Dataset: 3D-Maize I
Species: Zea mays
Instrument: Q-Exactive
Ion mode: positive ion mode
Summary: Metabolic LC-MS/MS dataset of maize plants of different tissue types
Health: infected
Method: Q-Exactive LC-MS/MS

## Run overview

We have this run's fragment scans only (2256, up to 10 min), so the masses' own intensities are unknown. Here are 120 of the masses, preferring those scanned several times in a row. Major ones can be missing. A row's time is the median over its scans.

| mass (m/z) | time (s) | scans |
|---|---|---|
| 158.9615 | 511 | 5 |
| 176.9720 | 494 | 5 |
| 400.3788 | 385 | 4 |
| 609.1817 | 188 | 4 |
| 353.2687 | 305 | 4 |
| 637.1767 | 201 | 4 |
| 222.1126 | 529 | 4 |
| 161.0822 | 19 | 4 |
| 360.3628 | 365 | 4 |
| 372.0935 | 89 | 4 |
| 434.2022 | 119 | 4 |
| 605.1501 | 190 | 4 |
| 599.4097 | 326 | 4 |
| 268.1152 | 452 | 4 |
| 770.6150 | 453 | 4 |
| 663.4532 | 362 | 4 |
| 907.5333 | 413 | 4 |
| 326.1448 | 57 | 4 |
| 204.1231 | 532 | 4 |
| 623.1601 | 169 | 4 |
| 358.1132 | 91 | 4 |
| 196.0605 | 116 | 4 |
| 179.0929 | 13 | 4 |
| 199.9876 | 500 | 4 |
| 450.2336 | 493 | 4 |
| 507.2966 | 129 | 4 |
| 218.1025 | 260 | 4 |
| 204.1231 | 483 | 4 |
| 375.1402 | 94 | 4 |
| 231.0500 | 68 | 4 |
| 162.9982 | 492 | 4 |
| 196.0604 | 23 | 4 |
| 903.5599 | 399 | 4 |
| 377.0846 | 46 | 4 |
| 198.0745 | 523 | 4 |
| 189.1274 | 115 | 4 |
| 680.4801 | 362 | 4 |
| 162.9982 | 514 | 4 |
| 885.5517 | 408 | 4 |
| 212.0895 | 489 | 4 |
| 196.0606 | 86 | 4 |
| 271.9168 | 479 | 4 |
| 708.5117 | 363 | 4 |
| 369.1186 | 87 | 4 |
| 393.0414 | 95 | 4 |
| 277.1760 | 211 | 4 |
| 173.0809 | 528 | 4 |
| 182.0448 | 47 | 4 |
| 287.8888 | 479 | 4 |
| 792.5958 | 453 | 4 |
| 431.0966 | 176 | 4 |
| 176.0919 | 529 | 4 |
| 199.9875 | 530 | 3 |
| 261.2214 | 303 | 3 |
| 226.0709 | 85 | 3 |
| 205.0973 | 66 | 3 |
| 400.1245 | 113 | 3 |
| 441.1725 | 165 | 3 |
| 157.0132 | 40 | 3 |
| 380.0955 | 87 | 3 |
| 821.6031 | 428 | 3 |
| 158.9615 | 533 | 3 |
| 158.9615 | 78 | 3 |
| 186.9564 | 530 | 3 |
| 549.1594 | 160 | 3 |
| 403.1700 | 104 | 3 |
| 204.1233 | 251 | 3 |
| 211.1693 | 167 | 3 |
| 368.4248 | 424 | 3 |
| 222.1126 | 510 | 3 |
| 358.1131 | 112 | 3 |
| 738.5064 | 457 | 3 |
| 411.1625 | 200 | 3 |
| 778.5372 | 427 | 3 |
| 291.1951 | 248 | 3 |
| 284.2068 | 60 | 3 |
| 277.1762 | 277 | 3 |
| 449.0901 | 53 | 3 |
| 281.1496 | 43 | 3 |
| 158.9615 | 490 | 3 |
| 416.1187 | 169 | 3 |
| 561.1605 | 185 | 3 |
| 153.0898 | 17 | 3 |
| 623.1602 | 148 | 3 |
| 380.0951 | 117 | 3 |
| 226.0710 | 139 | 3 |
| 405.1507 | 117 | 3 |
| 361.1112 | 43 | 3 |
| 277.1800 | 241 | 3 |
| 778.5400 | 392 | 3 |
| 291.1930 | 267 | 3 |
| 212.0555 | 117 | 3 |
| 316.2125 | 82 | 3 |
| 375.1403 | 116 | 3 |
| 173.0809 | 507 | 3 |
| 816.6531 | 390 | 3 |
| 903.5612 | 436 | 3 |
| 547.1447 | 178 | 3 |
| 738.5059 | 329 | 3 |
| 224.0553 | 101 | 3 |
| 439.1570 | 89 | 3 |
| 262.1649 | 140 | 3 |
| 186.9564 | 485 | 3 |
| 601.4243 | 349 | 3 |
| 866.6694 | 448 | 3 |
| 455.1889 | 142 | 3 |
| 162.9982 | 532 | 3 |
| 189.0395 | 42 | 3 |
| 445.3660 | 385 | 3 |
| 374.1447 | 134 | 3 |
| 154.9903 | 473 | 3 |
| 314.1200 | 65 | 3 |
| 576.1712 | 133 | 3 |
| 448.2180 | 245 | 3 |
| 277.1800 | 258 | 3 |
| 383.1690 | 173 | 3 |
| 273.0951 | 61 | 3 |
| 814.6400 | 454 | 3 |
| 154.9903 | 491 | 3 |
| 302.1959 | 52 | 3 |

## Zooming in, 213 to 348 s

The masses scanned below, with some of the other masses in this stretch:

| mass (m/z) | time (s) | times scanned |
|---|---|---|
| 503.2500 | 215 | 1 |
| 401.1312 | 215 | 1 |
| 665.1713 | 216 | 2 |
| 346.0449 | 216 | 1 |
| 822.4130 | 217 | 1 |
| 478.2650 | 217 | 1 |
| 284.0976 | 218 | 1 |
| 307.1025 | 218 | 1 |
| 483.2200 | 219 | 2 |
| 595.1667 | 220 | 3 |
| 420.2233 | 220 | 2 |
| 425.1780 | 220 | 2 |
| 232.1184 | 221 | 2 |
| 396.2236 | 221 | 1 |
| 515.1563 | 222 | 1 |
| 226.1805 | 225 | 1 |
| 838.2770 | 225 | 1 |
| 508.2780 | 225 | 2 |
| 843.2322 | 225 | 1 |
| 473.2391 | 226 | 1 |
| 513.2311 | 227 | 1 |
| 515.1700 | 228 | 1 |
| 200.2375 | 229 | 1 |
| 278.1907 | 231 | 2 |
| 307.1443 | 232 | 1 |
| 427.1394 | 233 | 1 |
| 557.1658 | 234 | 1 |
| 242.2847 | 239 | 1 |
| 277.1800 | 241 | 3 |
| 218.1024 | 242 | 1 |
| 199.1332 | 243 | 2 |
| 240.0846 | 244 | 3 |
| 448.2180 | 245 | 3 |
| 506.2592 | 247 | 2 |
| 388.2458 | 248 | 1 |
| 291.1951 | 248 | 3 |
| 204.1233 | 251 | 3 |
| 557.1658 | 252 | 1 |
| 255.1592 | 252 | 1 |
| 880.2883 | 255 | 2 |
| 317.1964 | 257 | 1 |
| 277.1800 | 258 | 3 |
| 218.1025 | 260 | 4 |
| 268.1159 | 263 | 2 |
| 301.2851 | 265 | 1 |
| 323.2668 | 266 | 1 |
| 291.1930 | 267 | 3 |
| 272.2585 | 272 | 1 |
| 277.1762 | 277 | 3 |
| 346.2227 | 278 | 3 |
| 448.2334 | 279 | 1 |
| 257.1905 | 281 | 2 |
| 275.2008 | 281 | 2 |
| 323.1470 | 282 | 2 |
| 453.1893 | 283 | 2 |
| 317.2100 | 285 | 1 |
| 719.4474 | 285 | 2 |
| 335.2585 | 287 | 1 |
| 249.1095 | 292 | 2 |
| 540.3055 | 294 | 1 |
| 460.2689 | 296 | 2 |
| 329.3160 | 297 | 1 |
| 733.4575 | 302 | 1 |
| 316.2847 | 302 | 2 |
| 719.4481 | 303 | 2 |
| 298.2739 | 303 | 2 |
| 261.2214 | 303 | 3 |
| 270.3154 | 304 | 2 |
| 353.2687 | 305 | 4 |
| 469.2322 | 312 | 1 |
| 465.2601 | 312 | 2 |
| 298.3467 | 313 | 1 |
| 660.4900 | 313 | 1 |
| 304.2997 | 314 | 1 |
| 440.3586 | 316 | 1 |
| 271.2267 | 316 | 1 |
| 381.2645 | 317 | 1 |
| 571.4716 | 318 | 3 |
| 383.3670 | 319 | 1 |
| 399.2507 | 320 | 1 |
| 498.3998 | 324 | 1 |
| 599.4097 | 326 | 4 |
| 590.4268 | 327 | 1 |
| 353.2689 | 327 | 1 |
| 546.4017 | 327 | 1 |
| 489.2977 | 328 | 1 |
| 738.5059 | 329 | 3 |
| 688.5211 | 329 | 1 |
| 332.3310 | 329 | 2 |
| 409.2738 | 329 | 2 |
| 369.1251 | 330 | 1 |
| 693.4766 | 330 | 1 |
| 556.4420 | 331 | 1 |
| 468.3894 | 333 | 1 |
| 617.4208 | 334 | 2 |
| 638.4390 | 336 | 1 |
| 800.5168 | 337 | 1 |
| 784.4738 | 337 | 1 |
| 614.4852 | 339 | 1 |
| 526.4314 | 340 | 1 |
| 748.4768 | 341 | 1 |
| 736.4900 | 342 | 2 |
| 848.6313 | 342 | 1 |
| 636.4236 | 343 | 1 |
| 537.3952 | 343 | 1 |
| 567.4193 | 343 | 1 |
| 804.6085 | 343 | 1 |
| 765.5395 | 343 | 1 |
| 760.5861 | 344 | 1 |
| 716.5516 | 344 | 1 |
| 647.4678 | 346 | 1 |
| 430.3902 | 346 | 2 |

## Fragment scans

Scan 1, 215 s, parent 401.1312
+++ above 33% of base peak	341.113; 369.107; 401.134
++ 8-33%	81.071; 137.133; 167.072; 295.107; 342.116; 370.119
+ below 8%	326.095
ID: Fragments with one fitting formula: 137.133 C10H17+, 81.071 C6H9+.

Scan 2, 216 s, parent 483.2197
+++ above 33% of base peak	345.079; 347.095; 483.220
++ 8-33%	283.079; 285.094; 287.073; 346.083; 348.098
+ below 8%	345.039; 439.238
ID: C22H36NaO10+; most likely C22H36O10 as [M+Na]+. No structure assigned. (p = 0.99).
Peak assignments: 283.079 = C11H16NaO7+; 285.094 = C11H18NaO7+; 287.073 = C10H16NaO8+; 345.079 = C12H18NaO10+; 347.095 = C12H20NaO10+; 483.220 = C22H36NaO10+ (precursor)

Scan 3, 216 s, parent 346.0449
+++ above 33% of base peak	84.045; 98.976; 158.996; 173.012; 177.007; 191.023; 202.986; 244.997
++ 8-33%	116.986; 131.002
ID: Reads as metal adduct ion. (p = 0.80)

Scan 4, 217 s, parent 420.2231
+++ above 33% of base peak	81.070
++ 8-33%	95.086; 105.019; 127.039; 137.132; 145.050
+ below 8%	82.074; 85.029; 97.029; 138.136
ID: C19H34NO9+; most likely C19H30O9 as [M+NH4]+. No structure assigned. (p = 0.98).
Peak assignments: 81.070 = C6H9+; 85.029 = C4H5O2+; 95.086 = C7H11+; 97.029 = C5H5O2+; 105.019 = C3H5O4+; 127.039 = C6H7O3+; 137.132 = C10H17+; 145.050 = C6H9O4+
Chance of each structure for C19H30O9 [M+NH4]+: C=CC(C)(CCC=C(C)C)OC1OC(COC(=O)CC(=O)O)C(O)C(O)C1O, p=44%; CC(C)=CCCC(C)=CCOC1OC(COC(=O)CC(=O)O)C(O)C(O)C1O, p=33%; something else, p=23%

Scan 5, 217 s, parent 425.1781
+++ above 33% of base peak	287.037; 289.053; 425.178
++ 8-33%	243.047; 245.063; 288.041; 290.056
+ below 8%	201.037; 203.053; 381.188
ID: Appears at about the same time as scan 4, and the two masses fit one molecule, C19H30O9, as [M+NH4]+ there and [M+Na]+ here. That would make the ion C19H30NaO9+.
Peak assignments: 243.047 = C8H12NaO7+; 245.063 = C8H14NaO7+; 287.037 = C9H12NaO9+; 289.053 = C9H14NaO9+; 381.188 = C18H30NaO7+; 425.178 = C19H30NaO9+ (precursor)
Chance of each structure for C19H30O9 [M+Na]+: C=CC(C)(CCC=C(C)C)OC1OC(COC(=O)CC(=O)O)C(O)C(O)C1O, p=49%; CC(C)=CCCC(C)=CCOC1OC(COC(=O)CC(=O)O)C(O)C(O)C1O, p=18%; something else, p=33%

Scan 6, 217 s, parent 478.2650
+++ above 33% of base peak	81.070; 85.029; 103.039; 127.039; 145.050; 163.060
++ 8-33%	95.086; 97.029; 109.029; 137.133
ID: Comes out with scan 2, and together they fit one molecule, C22H36O10, as [M+Na]+ there and [M+NH4]+ here. Tentatively C=CC(C)(CCC=C(C)C)OC1OC(COC(=O)CC(C)(O)CC(=O)O)C(O)C(O)C1O or a related isomer (C22H36O10, [M+NH4]+). (p = 0.51). Class: Saccharolipids.
Peak assignments: 81.070 = C6H9+; 85.029 = C4H5O2+; 95.086 = C7H11+; 97.029 = C5H5O2+; 103.039 = C4H7O3+; 109.029 = C6H5O2+; 127.039 = C6H7O3+; 137.133 = C10H17+; 145.050 = C6H9O4+; 163.060 = C6H11O5+
Chance of each structure for C22H36O10 [M+NH4]+: C=CC(C)(CCC=C(C)C)OC1OC(COC(=O)CC(C)(O)CC(=O)O)C(O)C(O)C1O, p=37%; CC(C)=CCCC(C)=CCOC1OC(COC(=O)CC(C)(O)CC(=O)O)C(O)C(O)C1O (in silico), p=3%; something else, p=60%

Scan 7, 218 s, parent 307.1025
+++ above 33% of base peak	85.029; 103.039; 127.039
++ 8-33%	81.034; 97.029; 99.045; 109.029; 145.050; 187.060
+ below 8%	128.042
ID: Ion formula C12H19O9+; adduct and structure open. (p = 1.00).
Peak assignments: 81.034 = C5H5O+; 85.029 = C4H5O2+; 97.029 = C5H5O2+; 99.045 = C5H7O2+; 103.039 = C4H7O3+; 109.029 = C6H5O2+; 127.039 = C6H7O3+; 145.050 = C6H9O4+; 187.060 = C8H11O5+

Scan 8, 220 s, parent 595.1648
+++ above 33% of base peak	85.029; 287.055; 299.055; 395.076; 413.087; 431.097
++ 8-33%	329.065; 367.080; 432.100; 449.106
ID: Ion formula C27H31O15+; adduct and structure open. (p = 1.00).
Peak assignments: 85.029 = C4H5O2+; 287.055 = C15H11O6+; 299.055 = C16H11O6+; 329.065 = C17H13O7+; 367.080 = C20H15O7+; 413.087 = C21H17O9+; 431.097 = C21H19O10+

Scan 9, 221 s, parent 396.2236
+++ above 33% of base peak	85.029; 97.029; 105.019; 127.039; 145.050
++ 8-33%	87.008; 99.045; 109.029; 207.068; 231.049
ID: C17H34NO9+; most likely C17H30O9 as [M+NH4]+. No structure assigned. (p = 0.98).
Peak assignments: 85.029 = C4H5O2+; 87.008 = C3H3O3+; 97.029 = C5H5O2+; 105.019 = C3H5O4+; 109.029 = C6H5O2+; 127.039 = C6H7O3+; 145.050 = C6H9O4+
Chance of each structure for C17H30O9 [M+NH4]+: CCCCCCCCOC1OC(COC(=O)CC(=O)O)C(O)C(O)C1O (in silico), p=17%; something else, p=83%

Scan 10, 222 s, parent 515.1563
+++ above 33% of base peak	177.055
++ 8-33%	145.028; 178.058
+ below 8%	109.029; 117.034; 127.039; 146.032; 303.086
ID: C26H27O11+; most likely C26H26O11 as [M+H]+. No structure assigned. (p = 0.71). Class: Cinnamic acids and derivatives.
Peak assignments: 109.029 = C6H5O2+; 127.039 = C6H7O3+; 145.028 = C9H5O2+; 177.055 = C10H9O3+; 303.086 = C16H15O6+
Chance of each structure for C26H28O12 [M+H-H2O]+: COc1cc(C=CC(=O)OC2C(O)C(O)C(O)C(OC(=O)C=Cc3ccc(O)c(OC)c3)C2O)ccc1O, p=9%; COc1cc(C=CC(=O)OC2C(O)C(O)C(OC(=O)C=Cc3ccc(O)c(OC)c3)C(O)C2O)ccc1O, p=6%; something else, p=85%

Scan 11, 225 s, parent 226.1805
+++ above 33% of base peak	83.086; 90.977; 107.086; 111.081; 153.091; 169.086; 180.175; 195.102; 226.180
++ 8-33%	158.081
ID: Ion formula C13H24NO2+; adduct and structure open. (p = 0.93).
Peak assignments: 83.086 = C6H11+; 107.086 = C8H11+; 111.081 = C7H11O+; 153.091 = C9H13O2+; 180.175 = C12H22N+; 226.180 = C13H24NO2+ (precursor)

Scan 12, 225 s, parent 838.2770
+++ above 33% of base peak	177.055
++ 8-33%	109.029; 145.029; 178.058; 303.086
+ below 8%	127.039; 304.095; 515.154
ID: Smiglaside C (Not validated), COc1cc(C=CC(=O)OCC2OC(CO)(OC3OC(COC(C)=O)C(OC(C)=O)C(O)C3OC(C)=O)C(OC(=O)C=Cc3ccc(O)c(OC)c3)C2O)ccc1O or a close isomer (C38H44O20, [M+NH4]+). (p = 0.99). Class: Carboxylic acids and derivatives.
Peak assignments: 109.029 = C6H5O2+; 127.039 = C6H7O3+; 145.029 = C9H5O2+; 177.055 = C10H9O3+; 303.086 = C16H15O6+; 515.154 = C26H27O11+
Chance of each structure for C38H44O20 [M+NH4]+: Smiglaside C (Not validated), COc1cc(C=CC(=O)OCC2OC(CO)(OC3OC(COC(C)=O)C(OC(C)=O)C(O)C3OC(C)=O)C(OC(=O)C=Cc3ccc(O)c(OC)c3)C2O)ccc1O, p=35%; COc1cc(C=CC(=O)OCC2OC(COC(C)=O)(OC3OC(COC(C)=O)C(O)C(O)C3O)C(OC(=O)C=Cc3ccc(O)c(OC)c3)C2OC(C)=O)ccc1O, p=3%; something else, p=62%

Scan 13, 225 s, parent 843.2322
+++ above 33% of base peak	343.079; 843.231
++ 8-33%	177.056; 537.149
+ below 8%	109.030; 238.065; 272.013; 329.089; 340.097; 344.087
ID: Elutes with scan 12, and the two masses fit one molecule, C38H44O20, as [M+NH4]+ there and [M+Na]+ here. Without that clue: Tentatively COc1cc(C=CC(=O)OCC2OC(COC(C)=O)(OC3OC(COC(C)=O)C(O)C(O)C3OC(C)=O)C(OC(=O)C=Cc3ccc(O)c(OC)c3)C2O)ccc1O or a related isomer (C38H44O20, [M+Na]+). (p = 0.51). Class: Carboxylic acids and derivatives. This scan alone may not settle the call.
Peak assignments: 177.056 = C10H9O3+; 343.079 = C16H16NaO7+; 344.087 = C16H17NaO7+•; 843.231 = C38H44NaO20+ (precursor)
Chance of each structure for C38H44O20 [M+Na]+: COc1cc(C=CC(=O)OCC2OC(COC(C)=O)(OC3OC(COC(C)=O)C(O)C(O)C3OC(C)=O)C(OC(=O)C=Cc3ccc(O)c(OC)c3)C2O)ccc1O, p=8%; Smiglaside C (Not validated), COc1cc(C=CC(=O)OCC2OC(CO)(OC3OC(COC(C)=O)C(OC(C)=O)C(O)C3OC(C)=O)C(OC(=O)C=Cc3ccc(O)c(OC)c3)C2O)ccc1O, p=3%; something else, p=89%

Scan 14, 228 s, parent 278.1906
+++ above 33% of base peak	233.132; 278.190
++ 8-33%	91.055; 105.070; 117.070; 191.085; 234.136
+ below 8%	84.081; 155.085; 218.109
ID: Ion formula C20H24N+; adduct and structure open. (p = 1.00).
Peak assignments: 84.081 = C5H10N+; 91.055 = C7H7+; 105.070 = C8H9+; 117.070 = C9H9+; 155.085 = C12H11+; 191.085 = C15H11+; 218.109 = C17H14+•; 233.132 = C18H17+; 278.190 = C20H24N+ (precursor)

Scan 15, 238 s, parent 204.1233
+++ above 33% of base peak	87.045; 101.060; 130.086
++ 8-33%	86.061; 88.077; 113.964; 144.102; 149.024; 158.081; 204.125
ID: Ion formula C9H18NO4+; adduct and structure open. (p = 0.99). Class: Carboxylic acids and derivatives.
Peak assignments: 87.045 = C4H7O2+; 101.060 = C5H9O2+; 130.086 = C6H12NO2+; 144.102 = C7H14NO2+; 158.081 = C7H12NO3+; 204.125 = C9H18NO4+ (precursor)

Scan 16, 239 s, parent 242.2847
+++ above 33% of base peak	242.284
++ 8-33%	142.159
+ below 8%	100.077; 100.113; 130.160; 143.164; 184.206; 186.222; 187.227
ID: Best structure, with high confidence: Tetrabutylammonium, CCCC[N+](CCCC)(CCCC)CCCC (C16H36N, [M]+). (p = 0.97). Class: Organonitrogen compounds.
Peak assignments: 130.160 = C8H20N+; 142.159 = C9H20N+; 184.206 = C12H26N+; 186.222 = C12H28N+; 242.284 = C16H36N+ (precursor)
Chance of each structure for C16H36N [M]+: Tetrabutylammonium, CCCC[N+](CCCC)(CCCC)CCCC, p=97%; something else, p=3%

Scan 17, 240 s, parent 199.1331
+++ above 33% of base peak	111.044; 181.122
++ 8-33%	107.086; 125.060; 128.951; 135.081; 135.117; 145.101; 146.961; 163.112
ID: Ion formula C11H19O3+; adduct and structure open. (p = 1.00).
Peak assignments: 107.086 = C8H11+; 111.044 = C6H7O2+; 125.060 = C7H9O2+; 135.081 = C9H11O+; 135.117 = C10H15+; 145.101 = C11H13+; 163.112 = C11H15O+; 181.122 = C11H17O2+

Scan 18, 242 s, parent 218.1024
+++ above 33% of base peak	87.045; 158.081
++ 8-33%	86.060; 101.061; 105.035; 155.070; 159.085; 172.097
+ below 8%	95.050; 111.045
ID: C9H16NO5+; most likely C9H15NO5 as [M+H]+. No structure assigned. (p = 0.97). Class: Carboxylic acids and derivatives.
Peak assignments: 86.060 = C4H8NO+; 87.045 = C4H7O2+; 155.070 = C8H11O3+; 158.081 = C7H12NO3+; 172.097 = C8H14NO3+
Chance of each structure for C9H15NO5 [M+H]+: 2-[2-acetyloxyethyl(formyl)amino]ethyl acetate, CC(=O)OCCN(C=O)CCOC(C)=O, p=11%; something else, p=89%

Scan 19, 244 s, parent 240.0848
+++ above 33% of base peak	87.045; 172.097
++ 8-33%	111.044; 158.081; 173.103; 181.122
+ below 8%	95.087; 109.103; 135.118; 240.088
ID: C9H15NNaO5+; most likely C9H15NO5 as [M+Na]+. No structure assigned. (p = 0.91). Class: Carboxylic acids and derivatives. This ion alone may not settle the call.
Peak assignments: 87.045 = C4H7O2+; 111.044 = C6H7O2+; 158.081 = C7H12NO3+; 172.097 = C8H14NO3+

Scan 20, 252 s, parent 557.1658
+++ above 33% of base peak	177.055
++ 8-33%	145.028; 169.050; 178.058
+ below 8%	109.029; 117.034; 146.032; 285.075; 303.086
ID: Ion formula C28H29O12+; adduct and structure open. (p = 0.91).
Peak assignments: 145.028 = C9H5O2+; 169.050 = C8H9O4+; 177.055 = C10H9O3+

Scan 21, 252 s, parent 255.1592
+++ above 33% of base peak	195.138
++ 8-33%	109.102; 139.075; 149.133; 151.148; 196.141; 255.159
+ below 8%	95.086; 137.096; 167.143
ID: Ion formula C14H23O4+; adduct and structure open. (p = 0.99).
Peak assignments: 95.086 = C7H11+; 109.102 = C8H13+; 137.096 = C9H13O+; 139.075 = C8H11O2+; 149.133 = C11H17+; 151.148 = C11H19+; 167.143 = C11H19O+; 195.138 = C12H19O2+; 255.159 = C14H23O4+ (precursor)

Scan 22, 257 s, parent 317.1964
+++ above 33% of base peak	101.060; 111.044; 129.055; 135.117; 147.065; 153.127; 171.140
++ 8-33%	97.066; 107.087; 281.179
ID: C16H29O6+; most likely C16H28O6 as [M+H]+. No structure assigned. (p = 0.97).
Peak assignments: 101.060 = C5H9O2+; 111.044 = C6H7O2+; 129.055 = C6H9O3+; 135.117 = C10H15+; 147.065 = C6H11O4+; 153.127 = C10H17O+

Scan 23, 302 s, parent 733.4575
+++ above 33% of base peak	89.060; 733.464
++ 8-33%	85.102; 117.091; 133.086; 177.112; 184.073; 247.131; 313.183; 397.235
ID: Fragments with one fitting formula: 133.086 C6H13O3+, 117.091 C6H13O2+, 89.060 C4H9O2+, 85.102 C6H13+. Commonly read as 133.086 (polyethylene glycol unit), 89.060 (polyethylene glycol unit), though other structures fit.

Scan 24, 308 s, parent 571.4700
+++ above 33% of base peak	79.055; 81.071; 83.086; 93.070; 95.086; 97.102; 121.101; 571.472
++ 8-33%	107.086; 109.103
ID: Ion formula probably C37H63O4+.
Peak assignments: 79.055 = C6H7+; 81.071 = C6H9+; 83.086 = C6H11+; 93.070 = C7H9+; 95.086 = C7H11+; 97.102 = C7H13+; 107.086 = C8H11+; 121.101 = C9H13+; 571.472 = C37H63O4+ (precursor)

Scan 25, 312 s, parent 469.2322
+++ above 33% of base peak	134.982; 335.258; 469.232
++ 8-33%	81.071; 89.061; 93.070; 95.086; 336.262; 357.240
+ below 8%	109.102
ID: C22H39NaO7P+; most likely C22H39O7P as [M+Na]+. No structure assigned. (p = 0.96).
Peak assignments: 81.071 = C6H9+; 93.070 = C7H9+; 95.086 = C7H11+; 109.102 = C8H13+; 134.982 = CH5NaO4P+; 335.258 = C21H35O3+; 469.232 = C22H39NaO7P+ (precursor)

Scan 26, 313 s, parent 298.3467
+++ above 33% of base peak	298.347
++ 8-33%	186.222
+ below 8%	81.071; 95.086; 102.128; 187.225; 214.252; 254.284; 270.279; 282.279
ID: Ion formula C20H44N+; adduct and structure open. (p = 0.97). Class: Organonitrogen compounds.
Peak assignments: 102.128 = C6H16N+; 186.222 = C12H28N+; 298.347 = C20H44N+ (precursor)

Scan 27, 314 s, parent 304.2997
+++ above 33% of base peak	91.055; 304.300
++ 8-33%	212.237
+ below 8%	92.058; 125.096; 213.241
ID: Benzododecinium, CCCCCCCCCCCC[N+](C)(C)Cc1ccccc1 or a close isomer (C21H38N, [M]+). (p = 0.97). Class: Benzene and substituted derivatives.
Peak assignments: 91.055 = C7H7+; 212.237 = C14H30N+; 304.300 = C21H38N+ (precursor)

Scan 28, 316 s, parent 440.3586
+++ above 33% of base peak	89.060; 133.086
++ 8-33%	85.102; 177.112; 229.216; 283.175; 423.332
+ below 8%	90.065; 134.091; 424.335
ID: C22H50NO7+; most likely C22H46O7 as [M+NH4]+. No structure assigned. (p = 1.00). Class: Organooxygen compounds.
Peak assignments: 85.102 = C6H13+; 89.060 = C4H9O2+; 133.086 = C6H13O3+; 177.112 = C8H17O4+; 229.216 = C14H29O2+; 283.175 = C12H27O7+; 423.332 = C22H47O7+
Chance of each structure for C22H46O7 [M+NH4]+: CCCCCCCCCCOCCOCCOCCOCCOCCOCCO, p=45%; CC(C)CCCCCCCOCCOCCOCCOCCOCCOCCO, p=6%; something else, p=49%

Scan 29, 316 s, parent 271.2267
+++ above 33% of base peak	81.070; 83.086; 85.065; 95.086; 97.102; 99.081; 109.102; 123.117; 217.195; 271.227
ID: C16H31O3+; most likely C16H30O3 as [M+H]+. No structure assigned. (p = 0.92).
Peak assignments: 81.070 = C6H9+; 83.086 = C6H11+; 85.065 = C5H9O+; 95.086 = C7H11+; 97.102 = C7H13+; 99.081 = C6H11O+; 109.102 = C8H13+; 123.117 = C9H15+; 217.195 = C16H25+; 271.227 = C16H31O3+ (precursor)

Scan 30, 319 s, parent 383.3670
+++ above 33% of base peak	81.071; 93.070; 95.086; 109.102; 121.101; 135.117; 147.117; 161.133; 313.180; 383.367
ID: Ion formula C28H47+; adduct and structure open. (p = 1.00). Class: Steroids and steroid derivatives.
Peak assignments: 93.070 = C7H9+; 95.086 = C7H11+; 109.102 = C8H13+; 121.101 = C9H13+; 135.117 = C10H15+; 147.117 = C11H15+; 161.133 = C12H17+; 383.367 = C28H47+ (precursor)
Chance of each structure: Campesterol, CC(C)C(C)CCC(C)C1CCC2C3CC=C4CC(O)CCC4(C)C3CCC12C as [M+H-H2O]+, p=26%; 6alpha-hydroxycampestanol, CC(C)C(C)CCC(C)C1CCC2C3CC(O)C4CC(O)CCC4(C)C3CCC12C as [M+H-2H2O]+, p=4%; something else, p=70%

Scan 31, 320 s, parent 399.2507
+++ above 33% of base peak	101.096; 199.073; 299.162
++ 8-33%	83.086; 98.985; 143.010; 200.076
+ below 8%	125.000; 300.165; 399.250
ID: Neutral formula C18H39O7P ([M+H]+); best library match Tri(butoxyethyl)phosphate, SMILES CCCCOCCOP(=O)(OCCOCCCC)OCCOCCCC. Compound class: Organic acids and derivatives / Organic phosphoric acids and derivatives.
Peak assignments: 83.086 = C6H11+; 98.985 = H4O4P+; 101.096 = C6H13O+ (piece *CCOCCCC); 125.000 = C2H6O4P+; 143.010 = C2H8O5P+; 199.073 = C6H16O5P+; 299.162 = C12H28O6P+ (piece *OP(=O)(OCCOCCCC)OCCOCCCC); 399.250 = C18H40O7P+ (precursor)

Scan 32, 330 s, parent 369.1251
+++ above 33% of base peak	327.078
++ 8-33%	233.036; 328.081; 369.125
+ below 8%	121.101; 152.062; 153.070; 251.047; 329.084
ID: Tentatively 2-Isopropylphenyl diphenyl phosphate, CC(C)c1ccccc1OP(=O)(Oc1ccccc1)Oc1ccccc1 (C21H21O4P, [M+H]+). (p = 0.57).
Peak assignments: 153.070 = C12H9+; 233.036 = C12H10O3P+; 327.078 = C18H16O4P+; 369.125 = C21H22O4P+ (precursor)
Chance of each structure for C21H21O4P [M+H]+: 2-Isopropylphenyl diphenyl phosphate, CC(C)c1ccccc1OP(=O)(Oc1ccccc1)Oc1ccccc1, p=57%; diphenyl (4-propan-2-ylphenyl) phosphate, CC(C)c1ccc(OP(=O)(Oc2ccccc2)Oc2ccccc2)cc1, p=6%; diphenyl (3-propan-2-ylphenyl) phosphate, CC(C)c1cccc(OP(=O)(Oc2ccccc2)Oc2ccccc2)c1, p=3%; something else, p=34%

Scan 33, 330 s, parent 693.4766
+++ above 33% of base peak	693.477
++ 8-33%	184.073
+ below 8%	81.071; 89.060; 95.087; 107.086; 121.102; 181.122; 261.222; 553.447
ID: Fragments with one fitting formula: 121.102 C9H13+, 107.086 C8H11+, 89.060 C4H9O2+. Commonly read as 89.060 (polyethylene glycol unit), though other structures fit.

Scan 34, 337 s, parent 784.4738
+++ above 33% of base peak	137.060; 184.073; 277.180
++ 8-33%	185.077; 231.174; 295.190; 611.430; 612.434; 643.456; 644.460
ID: Precursor loses C2H8NO4P to 643.456.

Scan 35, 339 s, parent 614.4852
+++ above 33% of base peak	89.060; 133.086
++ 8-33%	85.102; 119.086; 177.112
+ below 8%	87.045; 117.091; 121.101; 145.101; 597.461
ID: C31H68NO10+; most likely C31H64O10 as [M+NH4]+. No structure assigned. (p = 0.80).
Peak assignments: 85.102 = C6H13+; 87.045 = C4H7O2+; 89.060 = C4H9O2+; 117.091 = C6H13O2+; 119.086 = C9H11+; 121.101 = C9H13+; 133.086 = C6H13O3+; 145.101 = C11H13+; 177.112 = C8H17O4+
Chance of each structure for C31H64O10 [M+NH4]+: CCCCCCCCCCCCCOCCOCCOCCOCCOCCOCCOCCOCCOCCO, p=18%; CC(C)CCCCCCCCCCOCCOCCOCCOCCOCCOCCOCCOCCOCCO, p=7%; something else, p=75%

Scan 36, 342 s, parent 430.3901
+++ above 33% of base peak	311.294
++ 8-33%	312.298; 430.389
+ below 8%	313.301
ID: Tentatively bis(2-hydroxyethyl)-methyl-(2-octadecanoyloxyethyl)azanium, CCCCCCCCCCCCCCCCCC(=O)OCC[N+](C)(CCO)CCO or a related isomer (C25H52NO4, [M]+). (p = 0.62).
Peak assignments: 311.294 = C20H39O2+; 430.389 = C25H52NO4+ (precursor)

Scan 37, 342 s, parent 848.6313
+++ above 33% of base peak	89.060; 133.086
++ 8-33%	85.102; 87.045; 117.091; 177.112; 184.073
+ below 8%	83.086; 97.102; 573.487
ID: C42H90NO15+; most likely C42H86O15 as [M+NH4]+. No structure assigned. (p = 0.74). Class: Organooxygen compounds. This scan alone may not settle the call.
Peak assignments: 83.086 = C6H11+; 85.102 = C6H13+; 87.045 = C4H7O2+; 89.060 = C4H9O2+; 97.102 = C7H13+; 117.091 = C6H13O2+; 133.086 = C6H13O3+; 177.112 = C8H17O4+
Chance of each structure for C42H86O15 [M+NH4]+: CCCCCCCCCCCCCCOCCOCCOCCOCCOCCOCCOCCOCCOCCOCCOCCOCCOCCOCCO, p=34%; something else, p=66%

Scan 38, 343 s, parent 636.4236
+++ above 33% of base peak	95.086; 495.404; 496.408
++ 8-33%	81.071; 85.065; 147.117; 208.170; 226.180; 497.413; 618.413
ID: A weak lead: PE 27:1;O, C32H62NO9P, [M+H]+. (p = 0.69).
Peak assignments: 81.071 = C6H9+; 85.065 = C5H9O+; 95.086 = C7H11+; 147.117 = C11H15+; 208.170 = C13H22NO+; 226.180 = C13H24NO2+; 495.404 = C30H55O5+; 618.413 = C32H61NO8P+

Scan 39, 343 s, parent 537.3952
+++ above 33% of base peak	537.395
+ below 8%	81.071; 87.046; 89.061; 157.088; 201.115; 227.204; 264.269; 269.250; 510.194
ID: Ion formula probably C35H53O4+. This scan alone may not settle the call.

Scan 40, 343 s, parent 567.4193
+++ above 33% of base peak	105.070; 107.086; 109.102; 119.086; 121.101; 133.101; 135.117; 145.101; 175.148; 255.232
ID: C40H55O2+; most likely C40H54O2 as [M+H]+. No structure assigned. (p = 0.83). Class: Prenol lipids.
Peak assignments: 105.070 = C8H9+; 107.086 = C8H11+; 109.102 = C8H13+; 119.086 = C9H11+; 121.101 = C9H13+; 133.101 = C10H13+; 135.117 = C10H15+; 145.101 = C11H13+; 175.148 = C13H19+; 255.232 = C16H31O2+
Chance of each structure for C40H54O2 [M+H]+: Diatoxanthin, CC(C#CC1=C(C)CC(O)CC1(C)C)=CC=CC(C)=CC=CC=C(C)C=CC=C(C)C=CC1=C(C)CC(O)CC1(C)C, p=11%; something else, p=89%

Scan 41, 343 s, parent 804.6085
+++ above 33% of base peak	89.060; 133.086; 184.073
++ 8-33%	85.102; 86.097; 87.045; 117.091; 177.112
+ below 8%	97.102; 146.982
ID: Fragments with one fitting formula: 133.086 C6H13O3+, 117.091 C6H13O2+, 97.102 C7H13+, 89.060 C4H9O2+, 87.045 C4H7O2+, 86.097 C5H12N+, 85.102 C6H13+. Commonly read as 133.086 (polyethylene glycol unit), 89.060 (polyethylene glycol unit), though other structures fit.

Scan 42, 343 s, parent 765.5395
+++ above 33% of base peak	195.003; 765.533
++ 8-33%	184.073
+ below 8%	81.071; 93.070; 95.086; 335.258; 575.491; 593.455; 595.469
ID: Fragments with one fitting formula: 95.086 C7H11+, 93.070 C7H9+, 81.071 C6H9+.

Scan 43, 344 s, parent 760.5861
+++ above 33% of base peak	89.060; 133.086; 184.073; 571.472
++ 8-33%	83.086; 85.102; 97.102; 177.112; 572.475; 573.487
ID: A weak lead: PC 34:1, C42H82NO8P, [M+H]+. This scan alone may not settle the call. (p = 0.66).
Peak assignments: 83.086 = C6H11+; 85.102 = C6H13+; 97.102 = C7H13+; 184.073 = C5H15NO4P+

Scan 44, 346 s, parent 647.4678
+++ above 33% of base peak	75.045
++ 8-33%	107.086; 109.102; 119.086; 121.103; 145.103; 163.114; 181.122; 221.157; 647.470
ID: Fragments with one fitting formula: 119.086 C9H11+, 109.102 C8H13+, 107.086 C8H11+, 75.045 C3H7O2+.

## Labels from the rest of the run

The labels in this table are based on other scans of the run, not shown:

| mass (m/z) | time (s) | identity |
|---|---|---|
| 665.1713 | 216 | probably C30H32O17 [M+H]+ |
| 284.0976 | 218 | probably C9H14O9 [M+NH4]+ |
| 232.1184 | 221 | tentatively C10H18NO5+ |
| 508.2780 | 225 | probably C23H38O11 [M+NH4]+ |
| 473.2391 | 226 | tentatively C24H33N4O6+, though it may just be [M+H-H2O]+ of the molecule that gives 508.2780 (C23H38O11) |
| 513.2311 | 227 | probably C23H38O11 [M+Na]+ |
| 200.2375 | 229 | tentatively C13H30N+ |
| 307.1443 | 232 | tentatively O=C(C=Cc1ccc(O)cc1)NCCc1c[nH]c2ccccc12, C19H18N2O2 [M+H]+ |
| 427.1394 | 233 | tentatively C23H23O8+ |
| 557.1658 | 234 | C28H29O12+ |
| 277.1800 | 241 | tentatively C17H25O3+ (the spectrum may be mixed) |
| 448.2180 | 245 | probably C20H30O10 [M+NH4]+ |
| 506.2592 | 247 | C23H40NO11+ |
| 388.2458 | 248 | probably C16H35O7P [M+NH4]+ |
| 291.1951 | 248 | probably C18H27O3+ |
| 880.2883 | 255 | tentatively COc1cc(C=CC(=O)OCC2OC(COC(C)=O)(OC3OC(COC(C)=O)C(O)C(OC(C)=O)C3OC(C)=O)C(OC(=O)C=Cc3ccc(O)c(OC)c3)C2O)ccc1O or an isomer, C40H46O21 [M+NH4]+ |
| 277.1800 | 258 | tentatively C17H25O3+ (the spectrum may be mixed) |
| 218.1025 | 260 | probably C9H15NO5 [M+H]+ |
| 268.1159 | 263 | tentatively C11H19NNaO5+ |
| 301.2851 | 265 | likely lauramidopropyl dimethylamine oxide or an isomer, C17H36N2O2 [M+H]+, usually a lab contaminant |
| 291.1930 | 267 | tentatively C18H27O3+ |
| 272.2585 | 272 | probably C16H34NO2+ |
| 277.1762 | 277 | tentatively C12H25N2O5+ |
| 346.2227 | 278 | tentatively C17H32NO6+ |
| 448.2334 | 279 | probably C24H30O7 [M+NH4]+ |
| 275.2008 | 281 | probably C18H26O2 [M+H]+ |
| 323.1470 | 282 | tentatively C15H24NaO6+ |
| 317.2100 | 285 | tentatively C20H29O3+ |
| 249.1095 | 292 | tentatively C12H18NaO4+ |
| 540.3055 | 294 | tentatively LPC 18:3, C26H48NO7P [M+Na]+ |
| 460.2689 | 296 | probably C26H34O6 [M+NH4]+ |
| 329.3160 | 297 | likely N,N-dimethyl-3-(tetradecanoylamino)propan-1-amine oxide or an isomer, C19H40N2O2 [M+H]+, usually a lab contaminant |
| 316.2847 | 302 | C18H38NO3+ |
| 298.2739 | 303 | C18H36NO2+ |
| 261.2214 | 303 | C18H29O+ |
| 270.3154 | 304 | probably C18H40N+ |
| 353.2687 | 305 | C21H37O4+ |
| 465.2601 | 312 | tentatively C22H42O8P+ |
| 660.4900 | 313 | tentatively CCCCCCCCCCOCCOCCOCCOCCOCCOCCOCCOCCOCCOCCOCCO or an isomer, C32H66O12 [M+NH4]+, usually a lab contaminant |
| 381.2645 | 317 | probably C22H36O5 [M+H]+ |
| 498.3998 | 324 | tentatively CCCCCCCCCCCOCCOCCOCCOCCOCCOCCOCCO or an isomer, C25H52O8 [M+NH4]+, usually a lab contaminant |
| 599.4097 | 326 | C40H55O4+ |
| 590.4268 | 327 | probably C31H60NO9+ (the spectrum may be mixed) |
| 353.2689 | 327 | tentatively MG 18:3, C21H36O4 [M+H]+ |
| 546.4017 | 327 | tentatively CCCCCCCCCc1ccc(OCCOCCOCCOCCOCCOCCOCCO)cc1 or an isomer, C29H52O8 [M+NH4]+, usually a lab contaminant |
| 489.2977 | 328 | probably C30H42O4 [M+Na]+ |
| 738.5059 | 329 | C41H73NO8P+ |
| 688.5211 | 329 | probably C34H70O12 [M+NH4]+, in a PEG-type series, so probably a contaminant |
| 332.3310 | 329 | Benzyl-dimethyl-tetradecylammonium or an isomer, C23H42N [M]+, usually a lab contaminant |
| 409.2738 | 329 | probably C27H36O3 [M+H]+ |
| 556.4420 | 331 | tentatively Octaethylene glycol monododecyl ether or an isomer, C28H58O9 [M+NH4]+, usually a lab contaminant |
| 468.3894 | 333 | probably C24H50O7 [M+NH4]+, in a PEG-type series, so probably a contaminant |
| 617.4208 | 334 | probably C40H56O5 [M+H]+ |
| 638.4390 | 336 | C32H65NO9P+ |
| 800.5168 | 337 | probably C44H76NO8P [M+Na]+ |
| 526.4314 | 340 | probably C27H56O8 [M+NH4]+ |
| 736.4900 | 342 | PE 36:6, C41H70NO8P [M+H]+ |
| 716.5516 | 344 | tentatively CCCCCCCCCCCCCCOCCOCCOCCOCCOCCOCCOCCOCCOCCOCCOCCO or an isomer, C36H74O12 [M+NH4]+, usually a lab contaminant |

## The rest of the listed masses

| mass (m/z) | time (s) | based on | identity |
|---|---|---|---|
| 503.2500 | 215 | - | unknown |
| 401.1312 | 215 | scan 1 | unknown |
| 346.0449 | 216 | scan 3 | probably a metal adduct ion |
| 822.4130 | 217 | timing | probably [2M+NH4]+ of the molecule that gives 420.2233 (C19H30O9) |
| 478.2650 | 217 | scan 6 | tentatively C=CC(C)(CCC=C(C)C)OC1OC(COC(=O)CC(C)(O)CC(=O)O)C(O)C(O)C1O or an isomer, C22H36O10 [M+NH4]+ |
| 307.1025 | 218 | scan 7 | C12H19O9+ |
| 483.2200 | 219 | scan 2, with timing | probably [M+Na]+ of the molecule that gives 478.2650 (C22H36O10) |
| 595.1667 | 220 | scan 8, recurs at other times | C27H31O15+ (perhaps background, or a peak's tail) |
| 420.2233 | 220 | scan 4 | probably C19H30O9 [M+NH4]+ |
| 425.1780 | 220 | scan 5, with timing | probably [M+Na]+ of the molecule that gives 420.2233 (C19H30O9) |
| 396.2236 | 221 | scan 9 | probably C17H30O9 [M+NH4]+ |
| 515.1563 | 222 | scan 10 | probably C26H26O11 [M+H]+ |
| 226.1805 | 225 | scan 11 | C13H24NO2+ |
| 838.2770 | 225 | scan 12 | Smiglaside C (Not validated) or an isomer, C38H44O20 [M+NH4]+ |
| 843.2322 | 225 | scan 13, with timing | tentatively COc1cc(C=CC(=O)OCC2OC(COC(C)=O)(OC3OC(COC(C)=O)C(O)C(O)C3OC(C)=O)C(OC(=O)C=Cc3ccc(O)c(OC)c3)C2O)ccc1O or an isomer, C38H44O20 [M+Na]+, though it may just be [M+Na]+ of the molecule that gives 838.2770 (Smiglaside C (Not validated) or an isomer) |
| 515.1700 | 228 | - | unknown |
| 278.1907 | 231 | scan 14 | C20H24N+ |
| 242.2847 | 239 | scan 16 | Tetrabutylammonium, C16H36N [M]+, usually a lab contaminant |
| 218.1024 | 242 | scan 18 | probably C9H15NO5 [M+H]+ |
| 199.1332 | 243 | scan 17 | C11H19O3+ |
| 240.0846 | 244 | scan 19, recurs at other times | probably C9H15NO5 [M+Na]+ (perhaps background, or a peak's tail) |
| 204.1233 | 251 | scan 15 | C9H18NO4+ |
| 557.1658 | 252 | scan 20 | C28H29O12+ |
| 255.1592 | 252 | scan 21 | C14H23O4+ |
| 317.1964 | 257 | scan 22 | probably C16H28O6 [M+H]+ |
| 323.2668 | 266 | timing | probably [M+Na]+ of the molecule that gives 301.2851 (likely lauramidopropyl dimethylamine oxide or an isomer), usually a lab contaminant |
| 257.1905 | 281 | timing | probably [M+H-H2O]+ of the molecule that gives 275.2008 (C18H26O2) |
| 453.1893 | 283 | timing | probably [M+Na]+ of the molecule that gives 448.2334 (C24H30O7) |
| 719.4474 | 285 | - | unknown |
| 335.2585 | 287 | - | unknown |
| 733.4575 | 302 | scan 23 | unknown |
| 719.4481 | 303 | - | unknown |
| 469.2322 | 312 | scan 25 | probably C22H39O7P [M+Na]+ |
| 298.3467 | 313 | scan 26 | C20H44N+ |
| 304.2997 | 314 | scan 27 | Benzododecinium or an isomer, C21H38N [M]+, usually a lab contaminant |
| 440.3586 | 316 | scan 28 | probably C22H46O7 [M+NH4]+ |
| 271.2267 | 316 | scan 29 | probably C16H30O3 [M+H]+ |
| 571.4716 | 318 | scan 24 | tentatively C37H63O4+ |
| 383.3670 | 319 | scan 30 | C28H47+ |
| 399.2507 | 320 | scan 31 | putatively Tri(butoxyethyl)phosphate, C18H39O7P [M+H]+, usually a lab contaminant |
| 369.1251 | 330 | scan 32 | tentatively 2-Isopropylphenyl diphenyl phosphate, C21H21O4P [M+H]+, usually a lab contaminant |
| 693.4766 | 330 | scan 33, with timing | probably [M+Na]+ of the molecule that gives 688.5211 (C34H70O12), in a PEG-type series, so probably a contaminant |
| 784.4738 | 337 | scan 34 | unknown |
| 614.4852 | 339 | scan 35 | probably C31H64O10 [M+NH4]+ |
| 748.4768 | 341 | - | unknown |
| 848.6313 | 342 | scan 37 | probably C42H86O15 [M+NH4]+ |
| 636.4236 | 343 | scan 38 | tentatively PE 27:1;O, C32H62NO9P [M+H]+ |
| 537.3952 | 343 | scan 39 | tentatively C35H53O4+ |
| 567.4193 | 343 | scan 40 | probably C40H54O2 [M+H]+ |
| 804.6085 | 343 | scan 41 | unknown |
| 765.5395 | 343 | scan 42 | unknown |
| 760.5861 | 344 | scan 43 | tentatively PC 34:1, C42H82NO8P [M+H]+ |
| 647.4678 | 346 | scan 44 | unknown |
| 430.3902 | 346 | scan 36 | tentatively bis(2-hydroxyethyl)-methyl-(2-octadecanoyloxyethyl)azanium or an isomer, C25H52NO4 [M]+, usually a lab contaminant |

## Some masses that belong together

- At 217 s, 2 masses probably come from one molecule, tentatively C=CC(C)(CCC=C(C)C)OC1OC(COC(=O)CC(C)(O)CC(=O)O)C(O)C(O)C1O or an isomer (C22H36O10): 478.2650 [M+NH4]+ and 483.2200 [M+Na]+.
- At 220 s, 3 masses probably come from one molecule, C19H30O9: 420.2233 [M+NH4]+, 425.1780 [M+Na]+ and 822.4130 [2M+NH4]+.
- At 265 s, 2 masses probably come from one molecule, likely lauramidopropyl dimethylamine oxide or an isomer (C17H36N2O2), usually a lab contaminant: 301.2851 [M+H]+ and 323.2668 [M+Na]+.
- At 279 s, 2 masses probably come from one molecule, C24H30O7: 448.2334 [M+NH4]+ and 453.1893 [M+Na]+.
- At 281 s, 2 masses probably come from one molecule, C18H26O2: 275.2008 [M+H]+ and 257.1905 [M+H-H2O]+.
- At 329 s, 2 masses probably come from one molecule, C34H70O12, in a PEG-type series, so probably a contaminant: 688.5211 [M+NH4]+ and 693.4766 [M+Na]+.